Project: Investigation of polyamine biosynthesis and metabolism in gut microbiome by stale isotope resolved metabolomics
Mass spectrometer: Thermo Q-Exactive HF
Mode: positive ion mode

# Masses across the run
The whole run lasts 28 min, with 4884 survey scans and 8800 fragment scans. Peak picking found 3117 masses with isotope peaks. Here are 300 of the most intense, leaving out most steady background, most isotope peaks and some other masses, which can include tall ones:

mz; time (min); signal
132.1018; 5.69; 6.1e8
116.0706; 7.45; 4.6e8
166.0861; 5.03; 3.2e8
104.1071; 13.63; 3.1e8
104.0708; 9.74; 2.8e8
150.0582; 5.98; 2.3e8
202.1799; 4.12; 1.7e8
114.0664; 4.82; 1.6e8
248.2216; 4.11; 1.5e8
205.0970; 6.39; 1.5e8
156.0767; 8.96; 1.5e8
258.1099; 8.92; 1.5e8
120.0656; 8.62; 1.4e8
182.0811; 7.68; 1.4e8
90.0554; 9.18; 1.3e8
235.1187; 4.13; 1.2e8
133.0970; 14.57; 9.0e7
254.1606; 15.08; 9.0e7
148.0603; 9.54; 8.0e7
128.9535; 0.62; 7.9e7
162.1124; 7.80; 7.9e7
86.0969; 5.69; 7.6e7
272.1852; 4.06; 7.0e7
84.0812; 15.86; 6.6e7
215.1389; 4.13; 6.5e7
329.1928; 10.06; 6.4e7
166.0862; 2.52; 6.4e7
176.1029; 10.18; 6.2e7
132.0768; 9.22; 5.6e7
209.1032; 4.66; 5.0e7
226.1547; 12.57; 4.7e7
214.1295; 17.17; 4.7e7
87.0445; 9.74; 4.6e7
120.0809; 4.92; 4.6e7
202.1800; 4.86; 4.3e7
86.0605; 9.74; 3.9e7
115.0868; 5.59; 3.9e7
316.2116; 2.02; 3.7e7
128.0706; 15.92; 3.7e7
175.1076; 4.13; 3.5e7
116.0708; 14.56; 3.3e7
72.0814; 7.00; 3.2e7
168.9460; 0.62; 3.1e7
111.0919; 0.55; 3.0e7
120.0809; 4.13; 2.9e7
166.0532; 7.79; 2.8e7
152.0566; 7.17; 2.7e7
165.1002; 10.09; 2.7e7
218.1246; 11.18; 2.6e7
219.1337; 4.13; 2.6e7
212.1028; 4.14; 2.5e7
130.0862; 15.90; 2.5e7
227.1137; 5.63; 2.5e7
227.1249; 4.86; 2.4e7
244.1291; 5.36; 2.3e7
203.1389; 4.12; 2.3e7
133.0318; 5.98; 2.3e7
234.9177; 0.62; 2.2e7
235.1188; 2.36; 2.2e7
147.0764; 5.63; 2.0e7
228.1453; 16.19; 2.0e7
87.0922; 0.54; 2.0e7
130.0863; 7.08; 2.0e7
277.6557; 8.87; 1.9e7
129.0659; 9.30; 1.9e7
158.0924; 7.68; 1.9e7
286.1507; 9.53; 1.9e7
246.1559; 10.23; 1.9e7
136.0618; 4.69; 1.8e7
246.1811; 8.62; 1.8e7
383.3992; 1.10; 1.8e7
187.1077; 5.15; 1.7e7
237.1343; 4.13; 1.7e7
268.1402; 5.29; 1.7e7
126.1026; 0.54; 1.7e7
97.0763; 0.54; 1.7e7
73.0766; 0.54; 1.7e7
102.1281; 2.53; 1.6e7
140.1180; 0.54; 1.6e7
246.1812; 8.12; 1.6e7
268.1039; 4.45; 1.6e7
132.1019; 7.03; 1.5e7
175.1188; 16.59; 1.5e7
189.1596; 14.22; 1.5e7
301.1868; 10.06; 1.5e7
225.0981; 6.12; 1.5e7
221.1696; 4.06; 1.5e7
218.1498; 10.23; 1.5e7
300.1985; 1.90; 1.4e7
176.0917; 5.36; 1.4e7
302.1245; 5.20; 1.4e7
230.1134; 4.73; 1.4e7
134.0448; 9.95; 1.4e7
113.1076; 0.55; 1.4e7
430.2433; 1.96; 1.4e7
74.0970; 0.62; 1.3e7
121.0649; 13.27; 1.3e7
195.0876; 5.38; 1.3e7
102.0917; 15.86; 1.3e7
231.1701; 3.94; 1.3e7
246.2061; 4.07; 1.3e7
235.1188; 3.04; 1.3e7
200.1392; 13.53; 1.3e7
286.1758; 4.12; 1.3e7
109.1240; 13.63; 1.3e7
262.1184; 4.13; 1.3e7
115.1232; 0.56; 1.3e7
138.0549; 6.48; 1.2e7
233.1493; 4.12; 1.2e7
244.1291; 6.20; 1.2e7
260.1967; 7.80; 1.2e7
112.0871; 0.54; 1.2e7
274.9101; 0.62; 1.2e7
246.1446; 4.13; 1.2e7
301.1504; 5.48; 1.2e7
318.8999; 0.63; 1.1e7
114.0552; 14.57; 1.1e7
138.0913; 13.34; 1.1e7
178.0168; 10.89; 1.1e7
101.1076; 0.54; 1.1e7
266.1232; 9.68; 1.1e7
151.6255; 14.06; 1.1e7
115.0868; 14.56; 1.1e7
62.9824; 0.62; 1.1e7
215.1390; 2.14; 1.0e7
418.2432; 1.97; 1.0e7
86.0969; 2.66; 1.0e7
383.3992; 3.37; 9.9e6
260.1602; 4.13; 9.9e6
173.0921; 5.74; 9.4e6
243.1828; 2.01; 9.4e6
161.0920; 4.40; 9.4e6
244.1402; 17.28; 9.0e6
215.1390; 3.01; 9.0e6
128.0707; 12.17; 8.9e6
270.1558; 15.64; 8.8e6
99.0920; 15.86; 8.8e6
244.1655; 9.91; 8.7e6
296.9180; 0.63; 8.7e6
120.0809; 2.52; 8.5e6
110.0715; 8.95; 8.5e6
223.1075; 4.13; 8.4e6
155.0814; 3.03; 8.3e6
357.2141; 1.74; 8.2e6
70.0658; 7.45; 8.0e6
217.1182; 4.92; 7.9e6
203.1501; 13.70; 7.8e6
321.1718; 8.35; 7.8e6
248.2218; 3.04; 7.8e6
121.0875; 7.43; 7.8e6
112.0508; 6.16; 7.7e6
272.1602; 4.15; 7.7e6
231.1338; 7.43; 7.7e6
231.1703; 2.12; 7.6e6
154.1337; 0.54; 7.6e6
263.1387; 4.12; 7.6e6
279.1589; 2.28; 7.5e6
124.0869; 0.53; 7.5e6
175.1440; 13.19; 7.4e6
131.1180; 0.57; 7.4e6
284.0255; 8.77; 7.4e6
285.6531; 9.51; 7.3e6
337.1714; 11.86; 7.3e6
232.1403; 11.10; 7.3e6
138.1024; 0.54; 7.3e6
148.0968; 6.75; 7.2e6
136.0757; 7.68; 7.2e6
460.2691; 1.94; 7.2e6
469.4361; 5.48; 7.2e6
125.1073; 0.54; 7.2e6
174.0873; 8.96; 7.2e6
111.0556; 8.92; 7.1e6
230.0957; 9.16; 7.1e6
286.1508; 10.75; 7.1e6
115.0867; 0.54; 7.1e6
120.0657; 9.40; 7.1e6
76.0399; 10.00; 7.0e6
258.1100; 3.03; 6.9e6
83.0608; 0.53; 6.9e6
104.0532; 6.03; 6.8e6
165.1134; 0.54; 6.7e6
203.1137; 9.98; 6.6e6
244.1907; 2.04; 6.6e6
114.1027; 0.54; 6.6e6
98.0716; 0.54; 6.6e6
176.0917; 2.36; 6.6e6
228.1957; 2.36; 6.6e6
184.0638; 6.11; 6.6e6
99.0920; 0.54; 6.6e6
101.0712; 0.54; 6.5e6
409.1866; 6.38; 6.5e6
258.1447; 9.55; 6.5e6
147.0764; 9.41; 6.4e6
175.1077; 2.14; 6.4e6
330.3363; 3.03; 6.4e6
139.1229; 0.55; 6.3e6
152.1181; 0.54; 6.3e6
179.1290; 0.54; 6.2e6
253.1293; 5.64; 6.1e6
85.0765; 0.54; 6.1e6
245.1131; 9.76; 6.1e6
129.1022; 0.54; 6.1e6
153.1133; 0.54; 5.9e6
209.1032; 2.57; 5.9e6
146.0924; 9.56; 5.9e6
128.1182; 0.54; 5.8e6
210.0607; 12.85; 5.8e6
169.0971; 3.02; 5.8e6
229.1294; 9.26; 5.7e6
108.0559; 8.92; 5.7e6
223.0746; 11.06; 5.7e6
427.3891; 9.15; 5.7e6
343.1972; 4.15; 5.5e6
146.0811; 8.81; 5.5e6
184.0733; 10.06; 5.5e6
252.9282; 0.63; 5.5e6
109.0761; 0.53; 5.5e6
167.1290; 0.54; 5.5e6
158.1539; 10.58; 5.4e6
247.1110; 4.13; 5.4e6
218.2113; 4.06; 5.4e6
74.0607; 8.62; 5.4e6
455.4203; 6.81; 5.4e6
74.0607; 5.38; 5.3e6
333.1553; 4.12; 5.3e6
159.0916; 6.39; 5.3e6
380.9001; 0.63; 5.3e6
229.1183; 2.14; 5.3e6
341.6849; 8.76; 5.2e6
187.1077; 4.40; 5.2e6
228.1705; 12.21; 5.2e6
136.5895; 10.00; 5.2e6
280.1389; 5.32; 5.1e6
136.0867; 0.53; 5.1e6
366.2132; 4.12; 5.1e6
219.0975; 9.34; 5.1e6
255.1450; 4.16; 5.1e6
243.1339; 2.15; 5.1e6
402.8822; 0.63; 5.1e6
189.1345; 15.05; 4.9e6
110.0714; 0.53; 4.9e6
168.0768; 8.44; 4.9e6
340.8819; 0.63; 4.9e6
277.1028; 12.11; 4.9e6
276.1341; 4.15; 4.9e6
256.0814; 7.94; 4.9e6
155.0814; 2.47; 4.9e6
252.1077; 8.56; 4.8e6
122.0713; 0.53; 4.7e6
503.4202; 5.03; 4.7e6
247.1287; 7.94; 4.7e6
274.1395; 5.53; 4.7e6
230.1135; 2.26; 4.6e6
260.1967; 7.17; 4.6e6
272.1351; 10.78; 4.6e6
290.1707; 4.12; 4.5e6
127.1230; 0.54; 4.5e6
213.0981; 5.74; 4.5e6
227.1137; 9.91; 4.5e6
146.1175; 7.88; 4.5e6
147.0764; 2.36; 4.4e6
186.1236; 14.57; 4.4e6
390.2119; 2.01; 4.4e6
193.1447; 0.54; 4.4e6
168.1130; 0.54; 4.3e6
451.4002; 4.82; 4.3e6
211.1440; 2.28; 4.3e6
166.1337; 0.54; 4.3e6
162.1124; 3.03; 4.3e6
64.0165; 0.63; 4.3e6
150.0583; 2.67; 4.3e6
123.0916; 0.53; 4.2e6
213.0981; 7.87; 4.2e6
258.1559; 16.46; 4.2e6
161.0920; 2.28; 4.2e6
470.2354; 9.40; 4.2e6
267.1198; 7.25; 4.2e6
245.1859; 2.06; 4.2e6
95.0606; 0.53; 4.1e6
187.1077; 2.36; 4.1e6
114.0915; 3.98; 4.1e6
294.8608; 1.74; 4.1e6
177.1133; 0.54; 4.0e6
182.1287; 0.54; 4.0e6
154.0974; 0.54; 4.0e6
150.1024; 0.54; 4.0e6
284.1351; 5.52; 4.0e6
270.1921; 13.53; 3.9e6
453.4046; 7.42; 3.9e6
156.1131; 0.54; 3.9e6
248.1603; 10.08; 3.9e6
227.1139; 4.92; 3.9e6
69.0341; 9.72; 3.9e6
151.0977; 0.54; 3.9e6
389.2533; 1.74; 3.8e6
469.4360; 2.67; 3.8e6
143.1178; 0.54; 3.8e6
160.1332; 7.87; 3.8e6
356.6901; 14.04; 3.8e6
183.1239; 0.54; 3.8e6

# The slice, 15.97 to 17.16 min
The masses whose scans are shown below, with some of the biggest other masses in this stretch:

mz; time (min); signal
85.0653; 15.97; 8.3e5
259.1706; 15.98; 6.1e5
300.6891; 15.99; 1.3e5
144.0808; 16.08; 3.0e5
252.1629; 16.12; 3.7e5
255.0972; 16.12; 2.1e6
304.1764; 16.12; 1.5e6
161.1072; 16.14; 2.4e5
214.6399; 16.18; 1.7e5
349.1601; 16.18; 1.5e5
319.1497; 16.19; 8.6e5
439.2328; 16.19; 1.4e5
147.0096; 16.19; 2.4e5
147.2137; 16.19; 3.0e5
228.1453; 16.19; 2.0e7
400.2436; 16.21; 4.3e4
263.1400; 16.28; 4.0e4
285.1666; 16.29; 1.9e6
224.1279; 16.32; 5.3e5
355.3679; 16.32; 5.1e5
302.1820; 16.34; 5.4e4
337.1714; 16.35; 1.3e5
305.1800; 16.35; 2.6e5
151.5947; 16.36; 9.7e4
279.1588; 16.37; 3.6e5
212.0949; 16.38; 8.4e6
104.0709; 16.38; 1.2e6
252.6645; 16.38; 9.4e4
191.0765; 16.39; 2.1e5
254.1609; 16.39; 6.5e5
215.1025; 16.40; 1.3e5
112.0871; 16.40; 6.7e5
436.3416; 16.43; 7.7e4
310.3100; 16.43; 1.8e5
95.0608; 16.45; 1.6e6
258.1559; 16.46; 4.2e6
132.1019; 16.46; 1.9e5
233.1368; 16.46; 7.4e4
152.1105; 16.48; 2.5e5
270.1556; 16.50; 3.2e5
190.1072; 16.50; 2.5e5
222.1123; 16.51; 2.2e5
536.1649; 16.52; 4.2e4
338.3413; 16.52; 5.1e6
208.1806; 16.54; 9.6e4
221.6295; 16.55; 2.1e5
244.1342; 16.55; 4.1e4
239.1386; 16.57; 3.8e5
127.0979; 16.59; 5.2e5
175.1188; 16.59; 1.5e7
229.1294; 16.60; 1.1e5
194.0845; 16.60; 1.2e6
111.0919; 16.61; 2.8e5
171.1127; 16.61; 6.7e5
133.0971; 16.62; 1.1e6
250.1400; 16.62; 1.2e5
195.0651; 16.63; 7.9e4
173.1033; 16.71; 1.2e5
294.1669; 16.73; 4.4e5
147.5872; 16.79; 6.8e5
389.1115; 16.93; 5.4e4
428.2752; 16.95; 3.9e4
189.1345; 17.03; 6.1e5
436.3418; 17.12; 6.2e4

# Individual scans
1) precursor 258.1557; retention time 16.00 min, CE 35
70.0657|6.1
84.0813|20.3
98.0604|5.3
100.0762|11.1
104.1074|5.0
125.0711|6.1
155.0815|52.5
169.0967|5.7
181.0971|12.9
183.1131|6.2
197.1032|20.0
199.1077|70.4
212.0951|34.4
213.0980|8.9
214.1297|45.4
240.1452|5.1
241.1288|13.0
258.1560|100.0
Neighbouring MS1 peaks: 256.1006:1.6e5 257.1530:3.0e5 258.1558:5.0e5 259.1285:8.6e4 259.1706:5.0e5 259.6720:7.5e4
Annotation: C10H20N5O3+; most likely C10H19N5O3 as [M+H]+. No structure assigned.
Fragment ions:
- 70.0657 C4H8N+
- 84.0813 C5H10N+
- 98.0604 C5H8NO+
- 100.0762 C5H10NO+
- 104.1074 C5H14NO+
- 125.0711 C6H9N2O+
- 155.0815 C7H11N2O2+
- 169.0967 C8H13N2O2+ loss of C2H7N3O
- 181.0971 C9H13N2O2+ loss of CH7N3O
- 183.1131 C9H15N2O2+ loss of CH5N3O
- 197.1032 C8H13N4O2+ loss of C2H7NO
- 199.1077 C9H15N2O3+ loss of CH5N3
- 214.1297 C8H16N5O2+ loss of C2H4O
- 240.1452 C10H18N5O2+ loss of H2O
- 258.1560 C10H20N5O3+ precursor
Structure candidates for C10H19N5O3 [M+H]+, most likely first:
- CC(O)C1NC(=O)C(CCCNC(=N)N)NC1=O (in silico), p=13%
- none of these, p=87%

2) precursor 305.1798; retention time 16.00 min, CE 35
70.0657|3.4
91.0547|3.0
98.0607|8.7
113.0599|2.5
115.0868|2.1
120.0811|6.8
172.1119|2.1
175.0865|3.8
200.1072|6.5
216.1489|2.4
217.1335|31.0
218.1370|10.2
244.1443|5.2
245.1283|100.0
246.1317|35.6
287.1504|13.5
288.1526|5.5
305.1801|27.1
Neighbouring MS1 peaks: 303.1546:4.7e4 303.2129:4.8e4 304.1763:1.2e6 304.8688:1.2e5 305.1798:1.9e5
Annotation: Likely N=C(N)NCCCC1NC(=O)C(Cc2ccccc2)NC1=O or a close isomer (C15H21N5O2, [M+H]+). Likely class: Carboxylic acids and derivatives. What was isolated is the M+1 isotope of that ion.

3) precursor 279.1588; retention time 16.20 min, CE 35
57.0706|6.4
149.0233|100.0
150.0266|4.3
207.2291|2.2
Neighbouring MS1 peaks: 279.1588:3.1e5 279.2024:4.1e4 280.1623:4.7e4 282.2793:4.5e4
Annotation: C16H23O4+; most likely C16H22O4 as [M+H]+. No structure assigned. Likely class: Benzene and substituted derivatives.
Fragment ions:
- 57.0706 C4H9+
- 149.0233 C8H5O3+

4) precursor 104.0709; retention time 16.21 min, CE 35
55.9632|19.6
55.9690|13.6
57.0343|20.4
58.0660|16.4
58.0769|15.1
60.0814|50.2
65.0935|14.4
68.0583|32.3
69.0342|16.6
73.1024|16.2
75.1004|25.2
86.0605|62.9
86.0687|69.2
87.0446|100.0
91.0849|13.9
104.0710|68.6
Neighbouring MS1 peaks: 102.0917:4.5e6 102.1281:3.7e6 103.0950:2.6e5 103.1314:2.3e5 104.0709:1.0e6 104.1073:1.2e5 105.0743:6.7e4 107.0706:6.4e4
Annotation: Likely 3-aminoisobutanoic acid, CC(CN)C(=O)O (C4H9NO2, [M+H]+).
Fragment ions:
- 57.0343 C3H5O+ loss of CH5NO
- 58.0660 C3H8N+ loss of CH2O2
- 60.0814 C3H10N+ loss of CO2
- 69.0342 C4H5O+ loss of H2O + NH3
- 86.0605 C4H8NO+ loss of H2O
- 87.0446 C4H7O2+ loss of NH3
- 104.0710 C4H10NO2+ precursor
Structure candidates for C4H9NO2 [M+H]+, most likely first:
- 3-aminoisobutanoic acid, CC(CN)C(=O)O, p=86%
- none of these, p=14%

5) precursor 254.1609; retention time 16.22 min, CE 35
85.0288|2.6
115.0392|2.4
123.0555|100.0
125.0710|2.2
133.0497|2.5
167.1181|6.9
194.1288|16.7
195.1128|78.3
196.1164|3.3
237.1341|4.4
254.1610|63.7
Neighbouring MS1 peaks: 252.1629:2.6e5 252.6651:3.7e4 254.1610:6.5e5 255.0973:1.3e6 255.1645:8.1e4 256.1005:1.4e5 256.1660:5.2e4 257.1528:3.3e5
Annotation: [M+H]+ of C11H19N5O2; a weak lead is Verpacamide A, NC(N)=NCCCC1NC(=O)C2CCCN2C1=O or something close to it.
Fragment ions:
- 123.0555 C6H7N2O+
- 167.1181 C9H15N2O+ loss of C2H5N3O
- 194.1288 C10H16N3O+ loss of CH4N2O
- 195.1128 C10H15N2O2+ loss of CH5N3
- 254.1610 C11H20N5O2+ precursor

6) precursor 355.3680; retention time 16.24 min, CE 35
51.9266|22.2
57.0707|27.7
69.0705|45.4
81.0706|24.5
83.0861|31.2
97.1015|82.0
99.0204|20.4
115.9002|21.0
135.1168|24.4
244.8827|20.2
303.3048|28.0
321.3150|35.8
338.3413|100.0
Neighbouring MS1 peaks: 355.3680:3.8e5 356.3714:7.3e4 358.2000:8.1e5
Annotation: Ion formula C22H47N2O+; adduct and structure open.

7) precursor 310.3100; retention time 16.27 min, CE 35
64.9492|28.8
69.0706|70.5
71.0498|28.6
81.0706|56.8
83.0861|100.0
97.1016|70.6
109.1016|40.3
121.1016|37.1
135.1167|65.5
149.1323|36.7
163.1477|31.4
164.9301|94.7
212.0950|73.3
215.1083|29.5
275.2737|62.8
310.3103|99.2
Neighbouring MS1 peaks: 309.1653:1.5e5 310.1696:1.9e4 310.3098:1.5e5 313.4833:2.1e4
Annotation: Tentative composition C20H40NO+.
Fragment ions:
- 69.0706 C5H9+
- 71.0498 C4H7O+
- 81.0706 C6H9+
- 83.0861 C6H11+
- 97.1016 C7H13+
- 109.1016 C8H13+
- 121.1016 C9H13+
- 135.1167 C10H15+
- 149.1323 C11H17+
- 163.1477 C12H19+
- 275.2737 C20H35+ loss of H2O + NH3
- 310.3103 C20H40NO+ precursor

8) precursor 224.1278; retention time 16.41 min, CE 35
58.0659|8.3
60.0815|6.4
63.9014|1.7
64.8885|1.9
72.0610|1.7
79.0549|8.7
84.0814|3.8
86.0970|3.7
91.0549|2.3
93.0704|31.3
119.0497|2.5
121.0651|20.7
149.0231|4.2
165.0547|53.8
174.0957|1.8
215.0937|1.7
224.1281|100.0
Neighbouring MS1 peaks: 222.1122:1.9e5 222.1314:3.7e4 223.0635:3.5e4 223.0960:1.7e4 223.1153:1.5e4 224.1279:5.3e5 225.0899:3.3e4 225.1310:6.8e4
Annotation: Ion formula C12H18NO3+; adduct and structure open.
Fragment ions:
- 58.0659 C3H8N+
- 60.0815 C3H10N+
- 79.0549 C6H7+
- 84.0814 C5H10N+
- 86.0970 C5H12N+
- 91.0549 C7H7+
- 93.0704 C7H9+
- 119.0497 C8H7O+
- 121.0651 C8H9O+
- 165.0547 C9H9O3+ loss of C3H9N
- 224.1281 C12H18NO3+ precursor

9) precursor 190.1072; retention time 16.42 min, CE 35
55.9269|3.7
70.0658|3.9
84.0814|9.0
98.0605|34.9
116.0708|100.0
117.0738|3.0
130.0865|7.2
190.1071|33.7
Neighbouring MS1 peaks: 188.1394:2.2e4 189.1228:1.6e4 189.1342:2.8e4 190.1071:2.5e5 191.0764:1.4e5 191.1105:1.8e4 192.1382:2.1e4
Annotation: Ion formula C8H16NO4+; adduct and structure open. Likely class: Carboxylic acids and derivatives.
Fragment ions:
- 84.0814 C5H10N+
- 98.0605 C5H8NO+ loss of C3H8O3
- 116.0708 C5H10NO2+ loss of C3H6O2
- 130.0865 C6H12NO2+ loss of C2H4O2
- 190.1071 C8H16NO4+ precursor

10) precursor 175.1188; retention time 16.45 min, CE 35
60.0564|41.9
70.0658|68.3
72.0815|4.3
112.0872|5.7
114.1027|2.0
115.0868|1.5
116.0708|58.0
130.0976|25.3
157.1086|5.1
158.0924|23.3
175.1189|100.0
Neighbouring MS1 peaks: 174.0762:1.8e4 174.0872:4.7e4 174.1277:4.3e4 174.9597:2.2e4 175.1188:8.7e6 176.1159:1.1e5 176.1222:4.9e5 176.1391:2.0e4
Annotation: Arginine, C6H14N4O2, [M+H]+, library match (level 2). SMILES N=C(N)NCCCC(N)C(=O)O. Belongs to Carboxylic acids and derivatives.
Fragment ions:
- 70.0658 C4H8N+
- 72.0815 C4H10N+
- 112.0872 C5H10N3+ loss of CH5NO2
- 114.1027 C5H12N3+ loss of CH3NO2
- 115.0868 C5H11N2O+ loss of CH4N2O
- 116.0708 C5H10NO2+ loss of CH5N3
- 130.0976 C5H12N3O+ loss of CH3NO
- 157.1086 C6H13N4O+ loss of H2O
- 158.0924 C6H12N3O2+ loss of NH3
- 175.1189 C6H15N4O2+ precursor

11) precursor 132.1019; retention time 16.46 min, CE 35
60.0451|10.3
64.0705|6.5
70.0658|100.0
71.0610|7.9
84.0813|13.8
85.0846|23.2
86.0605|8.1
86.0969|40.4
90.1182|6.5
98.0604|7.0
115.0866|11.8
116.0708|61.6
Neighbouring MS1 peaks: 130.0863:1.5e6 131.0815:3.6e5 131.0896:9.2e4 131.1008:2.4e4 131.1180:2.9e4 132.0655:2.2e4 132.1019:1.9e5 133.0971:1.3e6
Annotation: Ion formula C6H14NO2+; adduct and structure open. Likely class: Carboxylic acids and derivatives. Possibly formed in the source.
Fragment ions:
- 60.0451 C2H6NO+ loss of C4H8O
- 70.0658 C4H8N+ loss of C2H6O2
- 84.0813 C5H10N+ loss of CH4O2
- 86.0605 C4H8NO+ loss of C2H6O
- 86.0969 C5H12N+ loss of CH2O2
- 98.0604 C5H8NO+
- 116.0708 C5H10NO2+ loss of CH4

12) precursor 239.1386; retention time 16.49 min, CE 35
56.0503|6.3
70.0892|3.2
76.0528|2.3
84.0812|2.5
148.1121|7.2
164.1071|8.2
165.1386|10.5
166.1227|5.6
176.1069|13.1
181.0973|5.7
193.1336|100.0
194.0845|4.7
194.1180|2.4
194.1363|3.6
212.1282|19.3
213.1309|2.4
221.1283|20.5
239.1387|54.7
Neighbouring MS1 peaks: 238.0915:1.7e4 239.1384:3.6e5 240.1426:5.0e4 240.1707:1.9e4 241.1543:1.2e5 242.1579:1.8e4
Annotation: Ion formula C12H19N2O3+; adduct and structure open. Likely class: Carboxylic acids and derivatives.
Fragment ions:
- 56.0503 C3H6N+
- 148.1121 C10H14N+ loss of C2H5NO3
- 164.1071 C10H14NO+ loss of C2H5NO2
- 165.1386 C10H17N2+ loss of C2H2O3
- 166.1227 C10H16NO+ loss of C2H3NO2
- 176.1069 C11H14NO+ loss of CH5NO2
- 181.0973 C9H13N2O2+ loss of C3H6O
- 193.1336 C11H17N2O+ loss of CH2O2
- 212.1282 C11H18NO3+ loss of HCN
- 221.1283 C12H17N2O2+ loss of H2O
- 239.1387 C12H19N2O3+ precursor
Structure candidates for C12H18N2O3 [M+H]+, most likely first:
- O=C(O)C1C2CNCC(C2)C2CCCC(=O)N21, p=4%
- 2-amino-6-(2-formyl-5-methylpyrrol-1-yl)hexanoic acid, Cc1ccc(C=O)n1CCCCC(N)C(=O)O (in silico), p=4%
- O=C(O)C1CC2(CN1)CC1(CCCC1)NC2=O, p=3%
- none of these, p=89%

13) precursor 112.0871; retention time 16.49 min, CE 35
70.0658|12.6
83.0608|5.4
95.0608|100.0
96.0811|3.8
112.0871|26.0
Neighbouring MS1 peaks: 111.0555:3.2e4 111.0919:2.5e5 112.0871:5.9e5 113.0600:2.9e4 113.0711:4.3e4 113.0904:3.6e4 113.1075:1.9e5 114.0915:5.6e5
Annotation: C5H10N3+; most likely C5H9N3 as [M+H]+. No structure assigned.
Fragment ions:
- 70.0658 C4H8N+ loss of CH2N2
- 83.0608 C4H7N2+ loss of CH3N
- 95.0608 C5H7N2+ loss of NH3
- 112.0871 C5H10N3+ precursor
Structure candidates for C5H9N3 [M+H]+, most likely first:
- Histamine, NCCc1c[nH]cn1, p=43%
- none of these, p=57%

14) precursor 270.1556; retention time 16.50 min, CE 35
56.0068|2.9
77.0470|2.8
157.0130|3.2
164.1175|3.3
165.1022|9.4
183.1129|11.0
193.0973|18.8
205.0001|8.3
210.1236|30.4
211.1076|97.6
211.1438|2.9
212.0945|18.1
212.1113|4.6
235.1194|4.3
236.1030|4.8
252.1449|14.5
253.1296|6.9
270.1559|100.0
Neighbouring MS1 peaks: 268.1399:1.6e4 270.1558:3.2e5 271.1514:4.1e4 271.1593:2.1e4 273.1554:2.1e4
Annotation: C11H20N5O3+; most likely C11H19N5O3 as [M+H]+. No structure assigned. Likely class: Carboxylic acids and derivatives.
Fragment ions:
- 165.1022 C9H13N2O+
- 183.1129 C9H15N2O2+ loss of C2H5N3O
- 193.0973 C10H13N2O2+ loss of CH7N3O
- 210.1236 C10H16N3O2+ loss of CH4N2O
- 211.1076 C10H15N2O3+ loss of CH5N3
- 235.1194 C11H15N4O2+ loss of H2O + NH3
- 253.1296 C11H17N4O3+ loss of NH3
- 270.1559 C11H20N5O3+ precursor

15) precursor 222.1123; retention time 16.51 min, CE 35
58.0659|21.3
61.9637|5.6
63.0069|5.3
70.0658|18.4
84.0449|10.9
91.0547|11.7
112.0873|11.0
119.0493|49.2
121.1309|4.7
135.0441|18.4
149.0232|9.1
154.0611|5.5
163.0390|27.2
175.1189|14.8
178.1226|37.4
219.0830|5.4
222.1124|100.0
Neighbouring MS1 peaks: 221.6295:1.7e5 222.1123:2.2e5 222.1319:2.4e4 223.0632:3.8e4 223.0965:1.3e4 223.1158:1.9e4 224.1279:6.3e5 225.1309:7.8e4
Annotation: Ion formula C12H16NO3+; adduct and structure open.
Fragment ions:
- 58.0659 C3H8N+
- 63.0069 CH3O3+
- 70.0658 C4H8N+
- 84.0449 C4H6NO+
- 91.0547 C7H7+
- 119.0493 C8H7O+
- 135.0441 C8H7O2+ loss of C4H9NO
- 149.0232 C8H5O3+ loss of C4H11N
- 163.0390 C9H7O3+ loss of C3H9N
- 178.1226 C11H16NO+ loss of CO2
- 222.1124 C12H16NO3+ precursor

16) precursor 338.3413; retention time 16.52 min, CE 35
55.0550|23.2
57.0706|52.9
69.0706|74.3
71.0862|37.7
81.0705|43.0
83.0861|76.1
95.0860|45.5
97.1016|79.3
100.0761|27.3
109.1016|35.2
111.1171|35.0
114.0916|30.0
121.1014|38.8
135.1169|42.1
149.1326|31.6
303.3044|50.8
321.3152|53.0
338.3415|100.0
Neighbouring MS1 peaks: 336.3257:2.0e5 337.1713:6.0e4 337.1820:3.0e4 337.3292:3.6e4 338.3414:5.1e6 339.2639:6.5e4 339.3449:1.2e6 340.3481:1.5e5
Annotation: Ion formula C22H44NO+; adduct and structure open. Likely class: Fatty Acyls.
Fragment ions:
- 55.0550 C4H7+
- 57.0706 C4H9+
- 69.0706 C5H9+
- 71.0862 C5H11+
- 81.0705 C6H9+
- 83.0861 C6H11+
- 95.0860 C7H11+
- 97.1016 C7H13+
- 100.0761 C5H10NO+
- 109.1016 C8H13+
- 111.1171 C8H15+
- 114.0916 C6H12NO+
- 121.1014 C9H13+
- 135.1169 C10H15+
- 149.1326 C11H17+
- 321.3152 C22H41O+ loss of NH3
- 338.3415 C22H44NO+ precursor

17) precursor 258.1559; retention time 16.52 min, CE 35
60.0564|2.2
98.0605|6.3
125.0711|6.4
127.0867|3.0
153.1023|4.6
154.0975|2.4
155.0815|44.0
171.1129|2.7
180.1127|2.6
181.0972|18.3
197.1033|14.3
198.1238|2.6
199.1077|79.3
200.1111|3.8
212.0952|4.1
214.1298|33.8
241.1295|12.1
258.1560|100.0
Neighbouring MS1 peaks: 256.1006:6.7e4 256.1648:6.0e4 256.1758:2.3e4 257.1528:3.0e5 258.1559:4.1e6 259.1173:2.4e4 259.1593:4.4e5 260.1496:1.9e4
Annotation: C10H20N5O3+; most likely C10H19N5O3 as [M+H]+. No structure assigned.
Fragment ions:
- 98.0605 C5H8NO+
- 125.0711 C6H9N2O+
- 153.1023 C8H13N2O+
- 155.0815 C7H11N2O2+
- 181.0972 C9H13N2O2+ loss of CH7N3O
- 197.1033 C8H13N4O2+ loss of C2H7NO
- 199.1077 C9H15N2O3+ loss of CH5N3
- 214.1298 C8H16N5O2+ loss of C2H4O
- 241.1295 C10H17N4O3+ loss of NH3
- 258.1560 C10H20N5O3+ precursor
Structure candidates for C10H19N5O3 [M+H]+, most likely first:
- CC(O)C1NC(=O)C(CCCNC(=N)N)NC1=O (in silico), p=13%
- none of these, p=87%

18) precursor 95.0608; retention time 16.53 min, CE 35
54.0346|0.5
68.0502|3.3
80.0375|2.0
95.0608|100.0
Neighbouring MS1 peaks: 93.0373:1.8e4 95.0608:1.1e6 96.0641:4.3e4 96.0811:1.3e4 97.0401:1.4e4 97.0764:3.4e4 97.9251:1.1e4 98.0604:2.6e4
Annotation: C5H7N2+; most likely C5H6N2 as [M+H]+. No structure assigned.
Fragment ions:
- 54.0346 C3H4N+ loss of C2H3N
- 68.0502 C4H6N+ loss of HCN
- 80.0375 C4H4N2+•
- 95.0608 C5H7N2+ precursor
Structure candidates for C5H6N2 [M+H]+, most likely first:
- 2-methylpyrazine, Cc1cnccn1, p=16%
- none of these, p=84%

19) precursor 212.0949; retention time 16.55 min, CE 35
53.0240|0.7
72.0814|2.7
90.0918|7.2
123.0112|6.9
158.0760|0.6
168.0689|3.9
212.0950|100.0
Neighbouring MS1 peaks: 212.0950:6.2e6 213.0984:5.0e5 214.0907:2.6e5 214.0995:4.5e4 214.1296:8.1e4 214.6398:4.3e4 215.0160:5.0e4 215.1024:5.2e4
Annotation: Ion formula C7H18NO4S+; adduct and structure open. Likely class: Organic sulfonic acids and derivatives.
Fragment ions:
- 72.0814 C4H10N+
- 90.0918 C4H12NO+
- 123.0112 C3H7O3S+ loss of C4H11NO
- 168.0689 C5H14NO3S+ loss of C2H4O
- 212.0950 C7H18NO4S+ precursor

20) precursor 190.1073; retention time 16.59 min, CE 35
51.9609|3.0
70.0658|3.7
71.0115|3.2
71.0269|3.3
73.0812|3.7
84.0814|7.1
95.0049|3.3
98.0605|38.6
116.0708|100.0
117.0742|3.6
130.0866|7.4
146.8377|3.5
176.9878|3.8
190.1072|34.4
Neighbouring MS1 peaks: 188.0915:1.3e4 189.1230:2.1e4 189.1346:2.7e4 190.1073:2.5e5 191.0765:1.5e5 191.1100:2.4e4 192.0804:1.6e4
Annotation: Ion formula C8H16NO4+; adduct and structure open. Likely class: Carboxylic acids and derivatives.
Fragment ions:
- 84.0814 C5H10N+
- 98.0605 C5H8NO+ loss of C3H8O3
- 116.0708 C5H10NO2+ loss of C3H6O2
- 130.0866 C6H12NO2+ loss of C2H4O2
- 190.1072 C8H16NO4+ precursor

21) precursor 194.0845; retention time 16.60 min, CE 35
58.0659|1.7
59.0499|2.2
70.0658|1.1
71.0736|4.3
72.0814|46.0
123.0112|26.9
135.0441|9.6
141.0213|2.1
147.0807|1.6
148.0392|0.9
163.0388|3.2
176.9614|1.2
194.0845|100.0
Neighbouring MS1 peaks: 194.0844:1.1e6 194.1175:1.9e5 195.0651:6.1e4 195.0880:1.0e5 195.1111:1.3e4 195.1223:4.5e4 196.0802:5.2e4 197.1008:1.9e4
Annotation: [M+H-H2O]+ of C7H17NO4S; a weak lead is 3-[2-hydroxypropyl(methyl)amino]propane-1-sulfonic acid, CC(O)CN(C)CCCS(=O)(=O)O or something close to it.
Fragment ions:
- 59.0499 C3H7O+
- 72.0814 C4H10N+
- 123.0112 C3H7O3S+ loss of C4H9N
- 194.0845 C7H16NO3S+ precursor
Structure candidates for C7H17NO4S [M+H-H2O]+, most likely first:
- 3-[2-hydroxypropyl(methyl)amino]propane-1-sulfonic acid, CC(O)CN(C)CCCS(=O)(=O)O, p=27%
- C[N+](C)(CCO)CCCS(=O)(=O)[O-], p=3%
- none of these, p=70%

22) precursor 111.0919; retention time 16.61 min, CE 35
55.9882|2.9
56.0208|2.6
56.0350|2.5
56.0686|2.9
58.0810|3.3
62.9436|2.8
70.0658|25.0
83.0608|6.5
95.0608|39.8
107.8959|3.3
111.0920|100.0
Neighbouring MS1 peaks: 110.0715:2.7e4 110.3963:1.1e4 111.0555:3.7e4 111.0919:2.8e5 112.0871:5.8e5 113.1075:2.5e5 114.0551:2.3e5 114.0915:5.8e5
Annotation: Ion formula C6H11N2+; adduct and structure open.
Fragment ions:
- 70.0658 C4H8N+ loss of C2H3N
- 83.0608 C4H7N2+ loss of C2H4
- 95.0608 C5H7N2+ loss of CH4
- 111.0920 C6H11N2+ precursor

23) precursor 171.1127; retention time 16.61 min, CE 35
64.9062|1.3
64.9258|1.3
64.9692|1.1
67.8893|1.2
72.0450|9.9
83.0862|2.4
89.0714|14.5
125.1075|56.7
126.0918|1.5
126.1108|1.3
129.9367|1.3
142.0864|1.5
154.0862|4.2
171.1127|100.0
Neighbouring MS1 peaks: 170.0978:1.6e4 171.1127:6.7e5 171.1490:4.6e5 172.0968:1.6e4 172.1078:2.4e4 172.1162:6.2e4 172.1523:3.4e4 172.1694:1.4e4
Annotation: C8H15N2O2+; most likely C8H14N2O2 as [M+H]+. No structure assigned. Likely class: Carboxylic acids and derivatives.
Fragment ions:
- 72.0450 C3H6NO+ loss of C5H9NO
- 83.0862 C6H11+ loss of C2H4N2O2
- 89.0714 C3H9N2O+ loss of C5H6O
- 125.1075 C7H13N2+ loss of CH2O2
- 154.0862 C8H12NO2+ loss of NH3
- 171.1127 C8H15N2O2+ precursor

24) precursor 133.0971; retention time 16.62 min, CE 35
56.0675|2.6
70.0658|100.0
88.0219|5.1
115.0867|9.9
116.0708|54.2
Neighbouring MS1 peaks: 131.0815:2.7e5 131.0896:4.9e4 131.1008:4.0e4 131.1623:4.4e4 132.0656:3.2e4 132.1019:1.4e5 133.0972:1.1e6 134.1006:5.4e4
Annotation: Likely Ornithine, NCCCC(N)C(=O)O (C5H12N2O2, [M+H]+). Likely class: Carboxylic acids and derivatives.
Fragment ions:
- 70.0658 C4H8N+ loss of CH5NO2
- 115.0867 C5H11N2O+ loss of H2O
- 116.0708 C5H10NO2+ loss of NH3
Structure candidates for C5H12N2O2 [M+H]+, most likely first:
- Ornithine, NCCCC(N)C(=O)O, p=83%
- none of these, p=17%

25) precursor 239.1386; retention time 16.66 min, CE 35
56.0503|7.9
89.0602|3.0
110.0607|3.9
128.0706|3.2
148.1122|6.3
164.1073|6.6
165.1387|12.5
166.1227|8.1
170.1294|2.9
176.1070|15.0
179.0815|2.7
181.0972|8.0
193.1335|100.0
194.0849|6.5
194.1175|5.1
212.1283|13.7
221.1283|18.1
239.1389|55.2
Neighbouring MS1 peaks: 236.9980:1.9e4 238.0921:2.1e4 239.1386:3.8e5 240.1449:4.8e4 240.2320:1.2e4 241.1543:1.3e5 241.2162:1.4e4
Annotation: Ion formula C12H19N2O3+; adduct and structure open. Likely class: Carboxylic acids and derivatives.
Fragment ions:
- 56.0503 C3H6N+
- 148.1122 C10H14N+ loss of C2H5NO3
- 164.1073 C10H14NO+ loss of C2H5NO2
- 165.1387 C10H17N2+ loss of C2H2O3
- 166.1227 C10H16NO+ loss of C2H3NO2
- 176.1070 C11H14NO+ loss of CH5NO2
- 181.0972 C9H13N2O2+ loss of C3H6O
- 193.1335 C11H17N2O+ loss of CH2O2
- 194.1175 C11H16NO2+ loss of CH3NO
- 212.1283 C11H18NO3+ loss of HCN
- 221.1283 C12H17N2O2+ loss of H2O
- 239.1389 C12H19N2O3+ precursor

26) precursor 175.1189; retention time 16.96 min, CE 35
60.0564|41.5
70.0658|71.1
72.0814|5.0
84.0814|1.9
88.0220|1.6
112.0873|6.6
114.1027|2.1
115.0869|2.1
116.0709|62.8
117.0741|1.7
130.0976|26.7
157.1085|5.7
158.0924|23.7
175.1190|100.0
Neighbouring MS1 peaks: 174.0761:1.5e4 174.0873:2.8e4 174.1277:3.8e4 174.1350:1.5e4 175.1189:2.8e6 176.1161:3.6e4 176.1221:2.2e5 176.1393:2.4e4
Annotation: Level 2: Arginine | C6H14N4O2 | [M+H]+ | N=C(N)NCCCC(N)C(=O)O. Compound class: Organic acids and derivatives / Carboxylic acids and derivatives.
Fragment ions:
- 70.0658 C4H8N+
- 72.0814 C4H10N+
- 112.0873 C5H10N3+ loss of CH5NO2
- 114.1027 C5H12N3+ loss of CH3NO2
- 115.0869 C5H11N2O+ loss of CH4N2O
- 116.0709 C5H10NO2+ loss of CH5N3
- 130.0976 C5H12N3O+ loss of CH3NO
- 157.1085 C6H13N4O+ loss of H2O
- 158.0924 C6H12N3O2+ loss of NH3
- 175.1190 C6H15N4O2+ precursor

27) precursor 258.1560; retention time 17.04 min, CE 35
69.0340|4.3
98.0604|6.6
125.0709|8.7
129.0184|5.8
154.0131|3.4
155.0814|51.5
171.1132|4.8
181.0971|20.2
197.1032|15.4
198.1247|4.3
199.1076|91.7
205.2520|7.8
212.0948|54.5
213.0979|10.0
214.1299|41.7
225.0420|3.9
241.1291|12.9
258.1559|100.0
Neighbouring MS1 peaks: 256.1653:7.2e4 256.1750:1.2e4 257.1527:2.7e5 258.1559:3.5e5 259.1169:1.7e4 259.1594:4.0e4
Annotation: C10H20N5O3+; most likely C10H19N5O3 as [M+H]+. No structure assigned.
Fragment ions:
- 69.0340 C4H5O+
- 98.0604 C5H8NO+
- 125.0709 C6H9N2O+
- 155.0814 C7H11N2O2+
- 171.1132 C8H15N2O2+ loss of C2H5N3O
- 181.0971 C9H13N2O2+ loss of CH7N3O
- 197.1032 C8H13N4O2+ loss of C2H7NO
- 198.1247 C9H16N3O2+ loss of CH4N2O
- 199.1076 C9H15N2O3+ loss of CH5N3
- 214.1299 C8H16N5O2+ loss of C2H4O
- 258.1559 C10H20N5O3+ precursor
Structure candidates for C10H19N5O3 [M+H]+, most likely first:
- CC(O)C1NC(=O)C(CCCNC(=N)N)NC1=O (in silico), p=13%
- none of these, p=87%

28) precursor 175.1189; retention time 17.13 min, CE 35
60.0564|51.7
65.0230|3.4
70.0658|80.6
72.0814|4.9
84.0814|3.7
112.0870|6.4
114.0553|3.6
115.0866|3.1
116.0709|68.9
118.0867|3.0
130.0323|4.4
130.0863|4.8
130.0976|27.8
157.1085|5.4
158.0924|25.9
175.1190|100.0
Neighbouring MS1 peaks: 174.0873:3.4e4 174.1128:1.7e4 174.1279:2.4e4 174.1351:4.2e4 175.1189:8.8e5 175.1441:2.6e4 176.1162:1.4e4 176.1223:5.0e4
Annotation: [M+H]+, C6H14N4O2, N=C(N)NCCCC(N)C(=O)O, Arginine [level 2]. Class: Carboxylic acids and derivatives.
Fragment ions:
- 70.0658 C4H8N+
- 72.0814 C4H10N+
- 112.0870 C5H10N3+ loss of CH5NO2
- 115.0866 C5H11N2O+ loss of CH4N2O
- 116.0709 C5H10NO2+ loss of CH5N3
- 130.0976 C5H12N3O+ loss of CH3NO
- 157.1085 C6H13N4O+ loss of H2O
- 158.0924 C6H12N3O2+ loss of NH3
- 175.1190 C6H15N4O2+ precursor

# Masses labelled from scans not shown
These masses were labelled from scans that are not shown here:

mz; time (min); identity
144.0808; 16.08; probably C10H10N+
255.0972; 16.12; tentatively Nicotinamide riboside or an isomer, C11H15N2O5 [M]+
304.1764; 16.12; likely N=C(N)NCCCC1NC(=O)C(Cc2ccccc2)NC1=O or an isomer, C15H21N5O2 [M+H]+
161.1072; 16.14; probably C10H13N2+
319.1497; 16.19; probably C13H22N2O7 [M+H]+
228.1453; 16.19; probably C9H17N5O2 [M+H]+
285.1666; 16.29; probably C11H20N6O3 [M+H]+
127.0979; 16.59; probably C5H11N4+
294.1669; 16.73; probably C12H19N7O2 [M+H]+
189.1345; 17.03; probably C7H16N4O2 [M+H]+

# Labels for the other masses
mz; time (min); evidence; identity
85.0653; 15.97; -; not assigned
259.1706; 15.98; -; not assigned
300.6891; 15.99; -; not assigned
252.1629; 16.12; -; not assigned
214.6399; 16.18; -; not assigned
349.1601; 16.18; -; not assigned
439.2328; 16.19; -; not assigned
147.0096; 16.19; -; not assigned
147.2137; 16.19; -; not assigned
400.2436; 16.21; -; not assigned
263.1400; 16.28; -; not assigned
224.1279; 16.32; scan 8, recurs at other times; C12H18NO3+ (perhaps background, or a peak's tail)
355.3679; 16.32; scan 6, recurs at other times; probably C22H47N2O+ (perhaps background, or a peak's tail)
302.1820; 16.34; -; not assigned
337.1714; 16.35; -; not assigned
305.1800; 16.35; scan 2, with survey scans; probably an isotope peak of 304.1764
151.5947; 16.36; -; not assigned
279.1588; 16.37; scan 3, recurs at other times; probably C16H22O4 [M+H]+ (perhaps background, or a peak's tail)
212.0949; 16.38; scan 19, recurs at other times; C7H18NO4S+ (perhaps background, or a peak's tail)
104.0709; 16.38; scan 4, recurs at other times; likely 3-aminoisobutanoic acid, C4H9NO2 [M+H]+ (perhaps background, or a peak's tail)
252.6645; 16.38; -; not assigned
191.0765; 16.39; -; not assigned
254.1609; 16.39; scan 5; tentatively Verpacamide A or an isomer, C11H19N5O2 [M+H]+
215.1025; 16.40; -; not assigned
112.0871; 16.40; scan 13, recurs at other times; probably C5H9N3 [M+H]+ (perhaps background, or a peak's tail)
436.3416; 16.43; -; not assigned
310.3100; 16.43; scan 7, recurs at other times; tentatively C20H40NO+ (perhaps background, or a peak's tail)
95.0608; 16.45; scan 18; probably C5H6N2 [M+H]+
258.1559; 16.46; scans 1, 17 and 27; probably C10H19N5O3 [M+H]+
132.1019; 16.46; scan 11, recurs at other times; C6H14NO2+ (perhaps background, or a peak's tail)
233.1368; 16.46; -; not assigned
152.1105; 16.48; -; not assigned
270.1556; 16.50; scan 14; probably C11H19N5O3 [M+H]+
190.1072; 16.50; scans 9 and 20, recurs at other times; C8H16NO4+ (perhaps background, or a peak's tail)
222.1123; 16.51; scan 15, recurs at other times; C12H16NO3+ (perhaps background, or a peak's tail)
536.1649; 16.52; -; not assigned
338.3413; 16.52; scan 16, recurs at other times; C22H44NO+ (perhaps background, or a peak's tail)
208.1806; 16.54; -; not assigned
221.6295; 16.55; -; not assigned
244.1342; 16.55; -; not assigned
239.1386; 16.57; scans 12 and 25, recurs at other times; C12H19N2O3+ (perhaps background, or a peak's tail)
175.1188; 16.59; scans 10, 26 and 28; putatively Arginine, C6H14N4O2 [M+H]+
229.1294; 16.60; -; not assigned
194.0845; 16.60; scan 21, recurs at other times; tentatively 3-[2-hydroxypropyl(methyl)amino]propane-1-sulfonic acid or an isomer, C7H17NO4S [M+H-H2O]+, usually a lab contaminant (perhaps background, or a peak's tail)
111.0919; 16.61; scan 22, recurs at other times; C6H11N2+ (perhaps background, or a peak's tail)
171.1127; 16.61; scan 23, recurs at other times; probably C8H14N2O2 [M+H]+ (perhaps background, or a peak's tail)
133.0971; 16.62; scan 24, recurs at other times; likely Ornithine, C5H12N2O2 [M+H]+ (perhaps background, or a peak's tail)
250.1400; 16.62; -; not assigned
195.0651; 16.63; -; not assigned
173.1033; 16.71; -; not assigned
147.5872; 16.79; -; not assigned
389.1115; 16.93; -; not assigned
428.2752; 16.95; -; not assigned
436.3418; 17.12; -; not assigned